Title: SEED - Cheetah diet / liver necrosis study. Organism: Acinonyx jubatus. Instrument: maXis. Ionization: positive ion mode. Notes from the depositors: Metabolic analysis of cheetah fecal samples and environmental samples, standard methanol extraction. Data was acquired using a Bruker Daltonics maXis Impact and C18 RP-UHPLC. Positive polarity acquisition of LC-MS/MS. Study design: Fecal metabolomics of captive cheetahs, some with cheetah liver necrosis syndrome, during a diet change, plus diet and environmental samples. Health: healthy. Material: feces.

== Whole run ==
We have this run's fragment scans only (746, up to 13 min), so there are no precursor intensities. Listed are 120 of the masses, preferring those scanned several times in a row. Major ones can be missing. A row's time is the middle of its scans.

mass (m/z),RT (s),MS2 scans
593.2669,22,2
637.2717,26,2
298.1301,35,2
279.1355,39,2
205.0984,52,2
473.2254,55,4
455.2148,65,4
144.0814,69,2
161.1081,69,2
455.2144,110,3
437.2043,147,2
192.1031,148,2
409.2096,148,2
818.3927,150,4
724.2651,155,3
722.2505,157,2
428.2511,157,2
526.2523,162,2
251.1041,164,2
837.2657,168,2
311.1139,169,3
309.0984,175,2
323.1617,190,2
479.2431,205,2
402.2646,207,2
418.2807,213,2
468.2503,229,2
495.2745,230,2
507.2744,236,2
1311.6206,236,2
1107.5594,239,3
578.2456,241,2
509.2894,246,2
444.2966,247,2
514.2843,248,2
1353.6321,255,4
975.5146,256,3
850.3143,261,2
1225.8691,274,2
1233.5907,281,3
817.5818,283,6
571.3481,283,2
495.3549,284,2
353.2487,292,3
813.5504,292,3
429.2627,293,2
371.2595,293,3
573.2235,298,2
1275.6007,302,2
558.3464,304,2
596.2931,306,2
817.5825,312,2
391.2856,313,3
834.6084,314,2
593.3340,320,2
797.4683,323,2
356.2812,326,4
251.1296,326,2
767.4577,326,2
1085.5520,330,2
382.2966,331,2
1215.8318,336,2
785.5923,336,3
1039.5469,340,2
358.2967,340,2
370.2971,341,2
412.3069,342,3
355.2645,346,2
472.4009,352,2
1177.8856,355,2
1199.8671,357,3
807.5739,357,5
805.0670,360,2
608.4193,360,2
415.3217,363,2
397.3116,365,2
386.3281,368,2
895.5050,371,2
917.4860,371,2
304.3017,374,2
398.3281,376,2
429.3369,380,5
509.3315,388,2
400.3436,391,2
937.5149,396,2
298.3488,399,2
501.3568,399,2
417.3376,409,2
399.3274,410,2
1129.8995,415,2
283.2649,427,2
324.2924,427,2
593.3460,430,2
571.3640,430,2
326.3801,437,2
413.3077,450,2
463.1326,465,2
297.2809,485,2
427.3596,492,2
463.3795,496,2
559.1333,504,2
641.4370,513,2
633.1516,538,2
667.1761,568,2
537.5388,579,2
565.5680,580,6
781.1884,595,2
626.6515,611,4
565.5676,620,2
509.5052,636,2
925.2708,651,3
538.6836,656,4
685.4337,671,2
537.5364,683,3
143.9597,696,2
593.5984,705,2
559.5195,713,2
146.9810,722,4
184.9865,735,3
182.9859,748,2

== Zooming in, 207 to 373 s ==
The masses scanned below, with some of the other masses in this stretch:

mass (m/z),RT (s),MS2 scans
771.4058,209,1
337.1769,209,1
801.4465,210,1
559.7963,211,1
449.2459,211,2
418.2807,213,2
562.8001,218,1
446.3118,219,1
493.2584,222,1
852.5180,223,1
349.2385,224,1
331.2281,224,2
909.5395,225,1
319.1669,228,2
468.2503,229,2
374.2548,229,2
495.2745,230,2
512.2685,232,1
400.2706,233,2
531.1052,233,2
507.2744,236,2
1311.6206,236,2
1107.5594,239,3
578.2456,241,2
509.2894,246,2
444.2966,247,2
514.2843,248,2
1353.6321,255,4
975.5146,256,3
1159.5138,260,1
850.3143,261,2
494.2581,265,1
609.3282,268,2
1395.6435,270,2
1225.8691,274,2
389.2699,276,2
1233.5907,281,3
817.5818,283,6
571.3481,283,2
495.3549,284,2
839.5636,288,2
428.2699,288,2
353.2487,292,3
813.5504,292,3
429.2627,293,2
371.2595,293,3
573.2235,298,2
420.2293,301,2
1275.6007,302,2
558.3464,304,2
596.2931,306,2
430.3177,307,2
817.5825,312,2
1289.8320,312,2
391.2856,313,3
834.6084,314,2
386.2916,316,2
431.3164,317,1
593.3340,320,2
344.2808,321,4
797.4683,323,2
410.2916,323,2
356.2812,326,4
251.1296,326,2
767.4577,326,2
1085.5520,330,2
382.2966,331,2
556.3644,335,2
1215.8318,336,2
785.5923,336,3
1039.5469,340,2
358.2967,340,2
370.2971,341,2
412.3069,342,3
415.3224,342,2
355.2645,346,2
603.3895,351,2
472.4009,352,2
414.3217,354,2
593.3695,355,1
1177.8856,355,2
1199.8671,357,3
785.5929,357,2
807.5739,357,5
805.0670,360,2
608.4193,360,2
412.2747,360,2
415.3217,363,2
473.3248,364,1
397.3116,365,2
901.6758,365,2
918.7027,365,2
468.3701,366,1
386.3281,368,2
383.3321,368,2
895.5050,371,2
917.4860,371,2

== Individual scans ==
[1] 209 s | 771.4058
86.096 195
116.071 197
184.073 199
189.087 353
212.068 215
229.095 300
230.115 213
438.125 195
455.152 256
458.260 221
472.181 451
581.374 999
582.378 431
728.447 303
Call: Fragments with one fitting formula: 116.071 C5H10NO2+, 86.096 C5H12N+.

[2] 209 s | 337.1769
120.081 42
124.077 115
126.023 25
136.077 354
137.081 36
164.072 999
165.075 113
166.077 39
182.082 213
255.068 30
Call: Tentative composition C17H25N2O5+.
Assigned peaks: 120.081: C8H10N+ | 124.077: C7H10NO+ | 136.077: C8H10NO+ | 164.072: C9H10NO2+ | 182.082: C9H12NO3+

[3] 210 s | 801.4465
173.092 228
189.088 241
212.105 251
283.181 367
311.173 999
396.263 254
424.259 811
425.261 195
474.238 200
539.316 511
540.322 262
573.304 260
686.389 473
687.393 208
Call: No confident match or formula.

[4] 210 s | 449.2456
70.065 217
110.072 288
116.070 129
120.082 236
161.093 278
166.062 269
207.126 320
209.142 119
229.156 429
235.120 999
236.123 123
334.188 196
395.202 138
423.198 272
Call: Probably not a sample metabolite as such: magnesium adduct ion, MgC17H37N4O8+.

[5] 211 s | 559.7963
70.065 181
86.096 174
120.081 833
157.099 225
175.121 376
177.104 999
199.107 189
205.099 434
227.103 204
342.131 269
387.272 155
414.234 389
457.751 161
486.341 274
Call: Fragments with one fitting formula: 86.096 C5H12N+, 70.065 C4H8N+. Commonly read as 86.096 (leucine or isoleucine immonium), 70.065 (proline immonium), though other structures fit.

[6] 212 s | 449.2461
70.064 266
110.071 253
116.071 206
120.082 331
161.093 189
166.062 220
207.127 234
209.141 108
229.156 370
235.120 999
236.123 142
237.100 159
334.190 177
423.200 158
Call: Probably not a sample metabolite as such: magnesium adduct ion, MgC17H37N4O8+.

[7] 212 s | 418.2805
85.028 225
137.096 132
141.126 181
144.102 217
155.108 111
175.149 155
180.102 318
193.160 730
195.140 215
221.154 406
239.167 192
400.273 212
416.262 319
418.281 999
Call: Likely formula C21H39NO7 ([M+H]+, ion C21H40NO7+).
Assigned peaks: 85.028: C4H5O2+ | 137.096: C9H13O+ | 144.102: C7H14NO2+ | 155.108: C9H15O2+ | 175.149: C13H19+ | 180.102: C10H14NO2+ | 193.160: C13H21O+ | 195.140: C12H19O2+ | 221.154: C14H21O2+ | 239.167: C14H23O3+ | 400.273: C21H38NO6+ (loss of H2O) | 418.281: C21H40NO7+ (precursor)

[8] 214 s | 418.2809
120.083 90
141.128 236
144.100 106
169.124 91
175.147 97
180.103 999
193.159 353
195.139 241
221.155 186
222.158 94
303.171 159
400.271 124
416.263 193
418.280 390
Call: Likely formula C21H39NO7 ([M+H]+, ion C21H40NO7+).
Assigned peaks: 120.083: C8H10N+ | 141.128: C9H17O+ | 169.124: C10H17O2+ | 180.103: C10H14NO2+ | 193.159: C13H21O+ | 195.139: C12H19O2+ | 221.155: C14H21O2+ | 400.271: C21H38NO6+ (loss of H2O) | 418.280: C21H40NO7+ (precursor)

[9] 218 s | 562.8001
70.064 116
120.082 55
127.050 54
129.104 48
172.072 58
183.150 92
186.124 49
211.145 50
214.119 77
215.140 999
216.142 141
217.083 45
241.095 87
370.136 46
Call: Fragments with one fitting formula: 120.082 C8H10N+, 70.064 C4H8N+.

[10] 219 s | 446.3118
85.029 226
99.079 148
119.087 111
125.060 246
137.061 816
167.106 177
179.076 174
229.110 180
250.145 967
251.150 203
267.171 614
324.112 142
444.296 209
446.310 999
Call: Tentative composition C23H44NO7+. This scan alone may not settle the call.
Assigned peaks: 85.029: C4H5O2+ | 119.087: C9H11+ | 125.060: C7H9O2+ | 137.061: C8H9O2+ | 167.106: C10H15O2+ | 229.110: C11H17O5+ | 446.310: C23H44NO7+ (precursor)

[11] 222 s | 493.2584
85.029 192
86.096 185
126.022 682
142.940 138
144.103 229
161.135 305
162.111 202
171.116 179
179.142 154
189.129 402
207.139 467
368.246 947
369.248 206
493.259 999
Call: Fragments with one fitting formula: 86.096 C5H12N+. Commonly read as 86.096 (leucine or isoleucine immonium), though other structures fit.

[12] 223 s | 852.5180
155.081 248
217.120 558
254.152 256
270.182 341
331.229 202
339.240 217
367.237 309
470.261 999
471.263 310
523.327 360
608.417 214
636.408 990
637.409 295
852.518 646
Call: [M+H]+ of C40H69N9O11; a weak lead is CC(C)CC(NC(=O)C(NC(=O)C1CCCN1C(=O)C(C)NC(=O)C(NC(=O)CNC(=O)C1CCCN1C(=O)C(N)C(C)C)C(C)C)C(C)O)C(=O)NC(C(=O)O)C(C)C or something close to it.
Assigned peaks: 254.152: C12H20N3O3+ | 270.182: C13H24N3O3+ | 852.518: C40H70N9O11+ (precursor)

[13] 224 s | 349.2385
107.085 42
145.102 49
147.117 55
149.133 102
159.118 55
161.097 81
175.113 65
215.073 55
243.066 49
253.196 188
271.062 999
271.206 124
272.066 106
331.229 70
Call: Likely formula C21H32O4 ([M+H]+, ion C21H33O4+). Some main peaks are unassigned, so the spectrum may be mixed.

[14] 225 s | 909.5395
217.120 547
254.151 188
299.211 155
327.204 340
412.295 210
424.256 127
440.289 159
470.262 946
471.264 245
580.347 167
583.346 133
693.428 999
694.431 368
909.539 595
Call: Tentative composition C42H73N10O12+.

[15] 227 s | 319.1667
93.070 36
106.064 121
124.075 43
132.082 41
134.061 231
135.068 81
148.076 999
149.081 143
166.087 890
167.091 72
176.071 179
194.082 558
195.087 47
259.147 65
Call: Likely formula C17H22N2O4 ([M+H]+, ion C17H23N2O4+).
Assigned peaks: 106.064: C7H8N+ | 132.082: C9H10N+ | 134.061: C8H8NO+ | 148.076: C9H10NO+ | 166.087: C9H12NO2+ | 176.071: C10H10NO2+ | 194.082: C10H12NO3+ | 259.147: C15H19N2O2+ (loss of C2H4O2)

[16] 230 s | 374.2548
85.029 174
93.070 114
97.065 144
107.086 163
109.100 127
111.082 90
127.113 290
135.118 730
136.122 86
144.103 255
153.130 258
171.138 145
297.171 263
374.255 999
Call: Likely formula C19H35NO6 ([M+H]+, ion C19H36NO6+).
Assigned peaks: 85.029: C4H5O2+ | 93.070: C7H9+ | 97.065: C6H9O+ | 107.086: C8H11+ | 111.082: C7H11O+ | 127.113: C8H15O+ | 135.118: C10H15+ | 144.103: C7H14NO2+ | 171.138: C10H19O2+ | 297.171: C16H25O5+ | 374.255: C19H36NO6+ (precursor)
Chance of each structure for C19H35NO6 [M+H]+: CCCCCC(O)C1CCC(CC(=O)OC(CC(=O)[O-])C[N+](C)(C)C)O1 (in silico) (0.12) | other (0.88)

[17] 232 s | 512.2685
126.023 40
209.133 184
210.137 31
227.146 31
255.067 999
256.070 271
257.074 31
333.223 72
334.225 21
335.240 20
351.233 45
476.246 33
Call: Composition C26H42NO7S+; not identified further.
Assigned peaks: 209.133: C16H17+ | 255.067: C15H11O4+ | 333.223: C24H29O+ | 351.233: C24H31O2+

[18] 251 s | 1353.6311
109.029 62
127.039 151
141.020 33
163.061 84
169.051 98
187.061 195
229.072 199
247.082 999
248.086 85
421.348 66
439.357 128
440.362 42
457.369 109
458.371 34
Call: Composition C63H101O31+; not identified further. Class: Organooxygen compounds.
Assigned peaks: 109.029: C6H5O2+ | 127.039: C6H7O3+ | 163.061: C6H11O5+ | 169.051: C8H9O4+ | 187.061: C8H11O5+ | 229.072: C10H13O6+ | 247.082: C10H15O7+ | 421.348: C30H45O+ | 439.357: C30H47O2+ | 457.369: C30H49O3+

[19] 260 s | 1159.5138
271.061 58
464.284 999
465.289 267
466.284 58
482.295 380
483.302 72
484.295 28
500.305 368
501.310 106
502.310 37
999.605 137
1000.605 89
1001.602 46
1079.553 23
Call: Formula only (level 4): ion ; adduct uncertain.

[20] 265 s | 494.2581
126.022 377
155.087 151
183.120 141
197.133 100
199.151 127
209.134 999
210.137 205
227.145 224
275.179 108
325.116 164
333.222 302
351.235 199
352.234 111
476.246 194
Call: Composition C26H40NO6S+; not identified further.
Assigned peaks: 126.022: C2H8NO3S+ | 155.087: C12H11+ | 183.120: C11H19S+ | 197.133: C15H17+ | 199.151: C12H23S+ | 209.134: C16H17+ | 227.145: C16H19O+ | 333.222: C24H29O+ | 352.234: C20H34NO2S+ | 476.246: C26H38NO5S+ (loss of H2O)
Chance of each structure: CC(CCC(=O)NCCS(=O)(=O)O)C1CCC2C3C(O)CC4=CC(=O)CCC4(C)C3CC(O)C12C as [M+H-H2O]+ (in silico) (0.12) | CC(CCC(=O)NCCS(=O)(=O)O)C1CCC2C3C=CC4=CC(=O)CCC4(C)C3CC(O)C12C as [M+H]+ (in silico) (0.09) | other (0.79)

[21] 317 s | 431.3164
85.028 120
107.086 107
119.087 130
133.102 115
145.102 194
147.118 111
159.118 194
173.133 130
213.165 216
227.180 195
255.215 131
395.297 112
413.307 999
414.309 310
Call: [M+H-2H2O]+ of C27H46O6; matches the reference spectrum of CC(CCCC(CO)C(=O)O)C1CCC2C3C(O)CC4CC(O)CCC4(C)C3CC(O)C12C.
Assigned peaks: 107.086: C8H11+ | 119.087: C9H11+ | 133.102: C10H13+ | 145.102: C11H13+ | 147.118: C11H15+ | 159.118: C12H15+ | 173.133: C13H17+ | 213.165: C16H21+ | 227.180: C17H23+ | 395.297: C27H39O2+ (loss of 2 H2O) | 413.307: C27H41O3+ (loss of H2O)

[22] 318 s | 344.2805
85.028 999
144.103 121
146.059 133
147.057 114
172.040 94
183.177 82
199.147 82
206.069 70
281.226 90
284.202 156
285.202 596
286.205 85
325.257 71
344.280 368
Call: Composition C19H38NO4+; not identified further.
Assigned peaks: 85.028: C4H5O2+ | 144.103: C7H14NO2+ | 183.177: C12H23O+ | 344.280: C19H38NO4+ (precursor)

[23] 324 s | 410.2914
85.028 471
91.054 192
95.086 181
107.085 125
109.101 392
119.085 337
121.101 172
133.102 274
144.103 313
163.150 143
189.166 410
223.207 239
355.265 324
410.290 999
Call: Lipid: CAR 16:3;O (C23H39NO5, [M+H]+).
Assigned peaks: 85.028: C4H5O2+ | 91.054: C7H7+ | 95.086: C7H11+ | 107.085: C8H11+ | 109.101: C8H13+ | 119.085: C9H11+ | 121.101: C9H13+ | 133.102: C10H13+ | 144.103: C7H14NO2+ | 163.150: C12H19+ | 189.166: C14H21+ | 223.207: C15H27O+ | 410.290: C23H40NO5+ (precursor)

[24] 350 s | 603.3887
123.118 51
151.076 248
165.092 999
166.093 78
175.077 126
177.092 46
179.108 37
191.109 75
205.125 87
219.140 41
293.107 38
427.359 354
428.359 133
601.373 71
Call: Losses from the precursor: C6H8O6 to 427.359. Fragments with one fitting formula: 123.118 C9H15+.

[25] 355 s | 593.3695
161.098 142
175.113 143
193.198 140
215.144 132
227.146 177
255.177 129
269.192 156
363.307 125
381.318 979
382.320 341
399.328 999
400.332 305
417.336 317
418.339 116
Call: Likely formula C33H52O9 ([M+H]+, ion C33H53O9+).
Assigned peaks: 161.098: C11H13O+ | 175.113: C12H15O+ | 193.198: C14H25+ | 215.144: C15H19O+ | 227.146: C16H19O+ | 255.177: C18H23O+ | 269.192: C19H25O+ | 363.307: C27H39+ | 381.318: C27H41O+ | 399.328: C27H43O2+ | 417.336: C27H45O3+

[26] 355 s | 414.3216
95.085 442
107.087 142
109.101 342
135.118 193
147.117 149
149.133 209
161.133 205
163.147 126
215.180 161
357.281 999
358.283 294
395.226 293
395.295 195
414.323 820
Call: Composition C23H44NO5+; not identified further. This scan alone may not settle the call.
Assigned peaks: 95.085: C7H11+ | 107.087: C8H11+ | 109.101: C8H13+ | 135.118: C10H15+ | 147.117: C11H15+ | 149.133: C11H17+ | 161.133: C12H17+ | 215.180: C16H23+ | 414.323: C23H44NO5+ (precursor)

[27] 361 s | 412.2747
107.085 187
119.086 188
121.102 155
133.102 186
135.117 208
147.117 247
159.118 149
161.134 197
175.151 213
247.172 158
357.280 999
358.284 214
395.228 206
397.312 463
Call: Fragments with one fitting formula: 161.134 C12H17+, 159.118 C12H15+, 147.117 C11H15+, 133.102 C10H13+, 121.102 C9H13+.

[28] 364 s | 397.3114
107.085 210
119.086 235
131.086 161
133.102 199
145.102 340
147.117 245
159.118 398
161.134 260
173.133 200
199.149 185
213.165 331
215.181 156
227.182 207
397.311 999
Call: Composition C27H41O2+; not identified further. Class: Steroids and steroid derivatives. May be an in-source fragment.
Assigned peaks: 107.085: C8H11+ | 119.086: C9H11+ | 131.086: C10H11+ | 133.102: C10H13+ | 145.102: C11H13+ | 147.117: C11H15+ | 159.118: C12H15+ | 161.134: C12H17+ | 173.133: C13H17+ | 199.149: C15H19+ | 213.165: C16H21+ | 215.181: C16H23+ | 227.182: C17H23+ | 397.311: C27H41O2+ (precursor)

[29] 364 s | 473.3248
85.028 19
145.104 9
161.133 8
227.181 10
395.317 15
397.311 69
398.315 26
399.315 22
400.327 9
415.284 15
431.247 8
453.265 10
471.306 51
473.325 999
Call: Tentative composition C27H46NaO5+. This scan alone may not settle the call.
Assigned peaks: 161.133: C12H17+ | 227.181: C17H23+ | 473.325: C27H46NaO5+ (precursor)
Chance of each structure for C27H46O5 [M+Na]+: trihydroxycholestanoic acid, CC(CCCC(C)C1CCC2C3C(O)CC4CC(O)CCC4(C)C3CC(O)C12C)C(=O)O (0.28) | other (0.72)

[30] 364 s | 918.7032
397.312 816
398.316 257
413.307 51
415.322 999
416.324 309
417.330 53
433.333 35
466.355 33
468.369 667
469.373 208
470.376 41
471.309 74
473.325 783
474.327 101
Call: Likely trihydroxycholestanoic acid, CC(CCCC(C)C1CCC2C3C(O)CC4CC(O)CCC4(C)C3CC(O)C12C)C(=O)O or a close isomer (C27H46O5, [2M+NH4]+). Another ion of the same compound would help confirm this.
Assigned peaks: 397.312: C27H41O2+ | 413.307: C27H41O3+ | 415.322: C27H43O3+

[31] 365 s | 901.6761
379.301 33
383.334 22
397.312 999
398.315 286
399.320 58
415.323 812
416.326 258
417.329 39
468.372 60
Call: Comes out with scan 30, and the two masses fit one molecule, C27H46O5, as [2M+NH4]+ there and [2M+H]+ here. So this ion is probably C54H93O10+.
Assigned peaks: 397.312: C27H41O2+ | 415.323: C27H43O3+

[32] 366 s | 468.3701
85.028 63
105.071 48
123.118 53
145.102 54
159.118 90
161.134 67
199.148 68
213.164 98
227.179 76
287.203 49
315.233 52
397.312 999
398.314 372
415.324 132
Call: Comes out with scan 30, and together they fit one molecule, C27H46O5, as [2M+NH4]+ there and [M+NH4]+ here. The ion is then C27H50NO5+.
Assigned peaks: 85.028: C4H5O2+ | 105.071: C8H9+ | 123.118: C9H15+ | 145.102: C11H13+ | 159.118: C12H15+ | 161.134: C12H17+ | 199.148: C15H19+ | 213.164: C16H21+ | 227.179: C17H23+ | 397.312: C27H41O2+ | 415.324: C27H43O3+ (loss of 2 H2O + NH3)

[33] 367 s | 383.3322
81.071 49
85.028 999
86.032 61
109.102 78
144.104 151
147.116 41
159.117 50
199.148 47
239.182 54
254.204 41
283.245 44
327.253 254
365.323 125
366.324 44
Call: Losses from the precursor: H2O to 365.323. Fragments with one fitting formula: 159.117 C12H15+, 109.102 C8H13+.

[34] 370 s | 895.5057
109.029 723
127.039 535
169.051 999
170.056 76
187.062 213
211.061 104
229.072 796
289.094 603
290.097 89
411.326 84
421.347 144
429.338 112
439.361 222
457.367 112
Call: Likely formula C47H74O16 ([M+H]+, ion C47H75O16+). Class: Prenol lipids.
Assigned peaks: 109.029: C6H5O2+ | 127.039: C6H7O3+ | 169.051: C8H9O4+ | 187.062: C8H11O5+ | 211.061: C10H11O5+ | 229.072: C10H13O6+ | 289.094: C12H17O8+ | 411.326: C28H43O2+ | 421.347: C30H45O+ | 429.338: C28H45O3+ | 439.361: C30H47O2+ | 457.367: C30H49O3+

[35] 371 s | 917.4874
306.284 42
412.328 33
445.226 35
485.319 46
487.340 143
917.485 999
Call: Comes out with scan 34, and together they fit one molecule, C47H74O16, as [M+H]+ there and [M+Na]+ here. That would make the ion C47H74NaO16+.

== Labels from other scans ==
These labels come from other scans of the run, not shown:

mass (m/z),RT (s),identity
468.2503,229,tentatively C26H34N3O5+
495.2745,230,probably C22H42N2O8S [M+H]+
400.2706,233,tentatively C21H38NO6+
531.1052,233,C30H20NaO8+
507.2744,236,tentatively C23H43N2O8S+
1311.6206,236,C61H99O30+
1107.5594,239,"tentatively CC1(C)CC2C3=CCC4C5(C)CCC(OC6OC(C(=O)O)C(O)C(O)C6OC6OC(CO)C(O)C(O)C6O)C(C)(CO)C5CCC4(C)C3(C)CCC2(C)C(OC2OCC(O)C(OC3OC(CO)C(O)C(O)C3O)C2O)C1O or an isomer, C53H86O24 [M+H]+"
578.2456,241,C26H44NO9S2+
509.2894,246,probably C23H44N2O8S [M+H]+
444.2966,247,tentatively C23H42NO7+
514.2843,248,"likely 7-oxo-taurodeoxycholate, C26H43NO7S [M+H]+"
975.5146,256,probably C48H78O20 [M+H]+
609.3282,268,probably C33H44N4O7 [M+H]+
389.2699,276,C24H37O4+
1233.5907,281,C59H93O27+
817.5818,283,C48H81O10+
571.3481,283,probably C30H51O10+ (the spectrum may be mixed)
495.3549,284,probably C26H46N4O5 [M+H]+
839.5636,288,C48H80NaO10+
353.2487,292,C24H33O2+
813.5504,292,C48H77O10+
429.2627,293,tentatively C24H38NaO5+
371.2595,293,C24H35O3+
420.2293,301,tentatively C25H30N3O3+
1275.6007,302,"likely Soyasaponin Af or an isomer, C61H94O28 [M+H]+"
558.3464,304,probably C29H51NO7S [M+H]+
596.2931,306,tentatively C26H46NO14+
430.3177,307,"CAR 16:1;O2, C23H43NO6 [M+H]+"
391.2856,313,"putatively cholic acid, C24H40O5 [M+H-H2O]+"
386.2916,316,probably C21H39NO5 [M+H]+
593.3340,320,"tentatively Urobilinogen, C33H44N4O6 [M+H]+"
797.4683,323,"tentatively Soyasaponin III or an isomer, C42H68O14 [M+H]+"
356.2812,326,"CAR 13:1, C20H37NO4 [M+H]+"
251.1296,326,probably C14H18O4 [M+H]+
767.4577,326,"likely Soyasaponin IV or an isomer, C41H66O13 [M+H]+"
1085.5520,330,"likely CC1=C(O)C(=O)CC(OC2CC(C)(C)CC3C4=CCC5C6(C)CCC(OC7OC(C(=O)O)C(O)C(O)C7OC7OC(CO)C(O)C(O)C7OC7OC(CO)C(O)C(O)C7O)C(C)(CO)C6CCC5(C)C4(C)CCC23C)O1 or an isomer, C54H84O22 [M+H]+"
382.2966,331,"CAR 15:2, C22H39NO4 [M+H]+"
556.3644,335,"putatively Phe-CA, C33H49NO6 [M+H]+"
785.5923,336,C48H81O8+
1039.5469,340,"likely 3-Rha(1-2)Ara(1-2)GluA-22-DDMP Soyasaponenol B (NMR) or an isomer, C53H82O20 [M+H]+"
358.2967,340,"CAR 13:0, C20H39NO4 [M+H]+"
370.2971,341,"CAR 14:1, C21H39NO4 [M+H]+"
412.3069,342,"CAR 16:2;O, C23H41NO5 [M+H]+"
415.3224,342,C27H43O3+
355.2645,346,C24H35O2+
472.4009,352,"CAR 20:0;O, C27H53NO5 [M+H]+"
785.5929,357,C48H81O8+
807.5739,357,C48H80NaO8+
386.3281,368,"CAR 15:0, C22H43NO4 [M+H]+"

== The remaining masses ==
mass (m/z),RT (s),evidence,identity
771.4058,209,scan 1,unassigned
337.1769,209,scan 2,tentatively C17H25N2O5+
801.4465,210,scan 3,unassigned
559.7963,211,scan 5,unassigned
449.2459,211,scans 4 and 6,probably a magnesium adduct ion
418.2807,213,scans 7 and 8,probably C21H39NO7 [M+H]+
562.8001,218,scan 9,unassigned
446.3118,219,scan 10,tentatively C23H44NO7+
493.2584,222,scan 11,unassigned
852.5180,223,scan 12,"tentatively CC(C)CC(NC(=O)C(NC(=O)C1CCCN1C(=O)C(C)NC(=O)C(NC(=O)CNC(=O)C1CCCN1C(=O)C(N)C(C)C)C(C)C)C(C)O)C(=O)NC(C(=O)O)C(C)C or an isomer, C40H69N9O11 [M+H]+"
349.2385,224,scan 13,probably C21H32O4 [M+H]+ (the spectrum may be mixed)
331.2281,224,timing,probably [M+H-H2O]+ of the molecule that gives 349.2385 (C21H32O4)
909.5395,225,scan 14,tentatively C42H73N10O12+
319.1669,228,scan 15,probably C17H22N2O4 [M+H]+
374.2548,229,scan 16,probably C19H35NO6 [M+H]+
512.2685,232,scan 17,C26H42NO7S+
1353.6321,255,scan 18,C63H101O31+
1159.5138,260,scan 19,unassigned
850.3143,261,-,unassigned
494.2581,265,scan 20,C26H40NO6S+
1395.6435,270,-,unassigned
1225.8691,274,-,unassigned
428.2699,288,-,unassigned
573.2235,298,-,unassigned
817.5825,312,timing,probably [2M+H]+ of the molecule that gives 391.2856 (putatively cholic acid)
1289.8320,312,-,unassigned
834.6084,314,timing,probably [2M+NH4]+ of the molecule that gives 391.2856 (putatively cholic acid)
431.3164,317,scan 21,"putatively CC(CCCC(CO)C(=O)O)C1CCC2C3C(O)CC4CC(O)CCC4(C)C3CC(O)C12C, C27H46O6 [M+H-2H2O]+"
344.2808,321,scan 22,C19H38NO4+
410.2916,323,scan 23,"CAR 16:3;O, C23H39NO5 [M+H]+"
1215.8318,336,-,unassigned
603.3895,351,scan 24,unassigned
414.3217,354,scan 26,probably C23H44NO5+
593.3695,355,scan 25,probably C33H52O9 [M+H]+
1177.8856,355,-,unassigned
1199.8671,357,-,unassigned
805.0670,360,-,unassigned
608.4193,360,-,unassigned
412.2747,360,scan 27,unassigned
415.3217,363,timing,probably [M+H-2H2O]+ of the molecule that gives 918.7027 (likely trihydroxycholestanoic acid or an isomer)
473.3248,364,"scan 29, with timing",probably [M+Na]+ of the molecule that gives 918.7027 (likely trihydroxycholestanoic acid or an isomer)
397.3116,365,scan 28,C27H41O2+
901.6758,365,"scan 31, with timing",probably [2M+H]+ of the molecule that gives 918.7027 (likely trihydroxycholestanoic acid or an isomer)
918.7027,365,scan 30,"likely trihydroxycholestanoic acid or an isomer, C27H46O5 [2M+NH4]+"
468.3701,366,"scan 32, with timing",probably [M+NH4]+ of the molecule that gives 918.7027 (likely trihydroxycholestanoic acid or an isomer)
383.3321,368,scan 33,unassigned
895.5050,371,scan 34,probably C47H74O16 [M+H]+
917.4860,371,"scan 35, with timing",probably [M+Na]+ of the molecule that gives 895.5050 (C47H74O16)

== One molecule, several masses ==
- At 224 s, 2 masses probably come from one molecule, C21H32O4: 349.2385 [M+H]+ and 331.2281 [M+H-H2O]+.
- At 313 s, 3 masses probably come from one molecule, putatively cholic acid (C24H40O5): 391.2856 [M+H-H2O]+, 817.5825 [2M+H]+ and 834.6084 [2M+NH4]+.
- At 365 s, 5 masses probably come from one molecule, likely trihydroxycholestanoic acid or an isomer (C27H46O5): 918.7027 [2M+NH4]+, 473.3248 [M+Na]+, 468.3701 [M+NH4]+, 415.3217 [M+H-2H2O]+ and 901.6758 [2M+H]+.
- At 371 s, 2 masses probably come from one molecule, C47H74O16: 895.5050 [M+H]+ and 917.4860 [M+Na]+.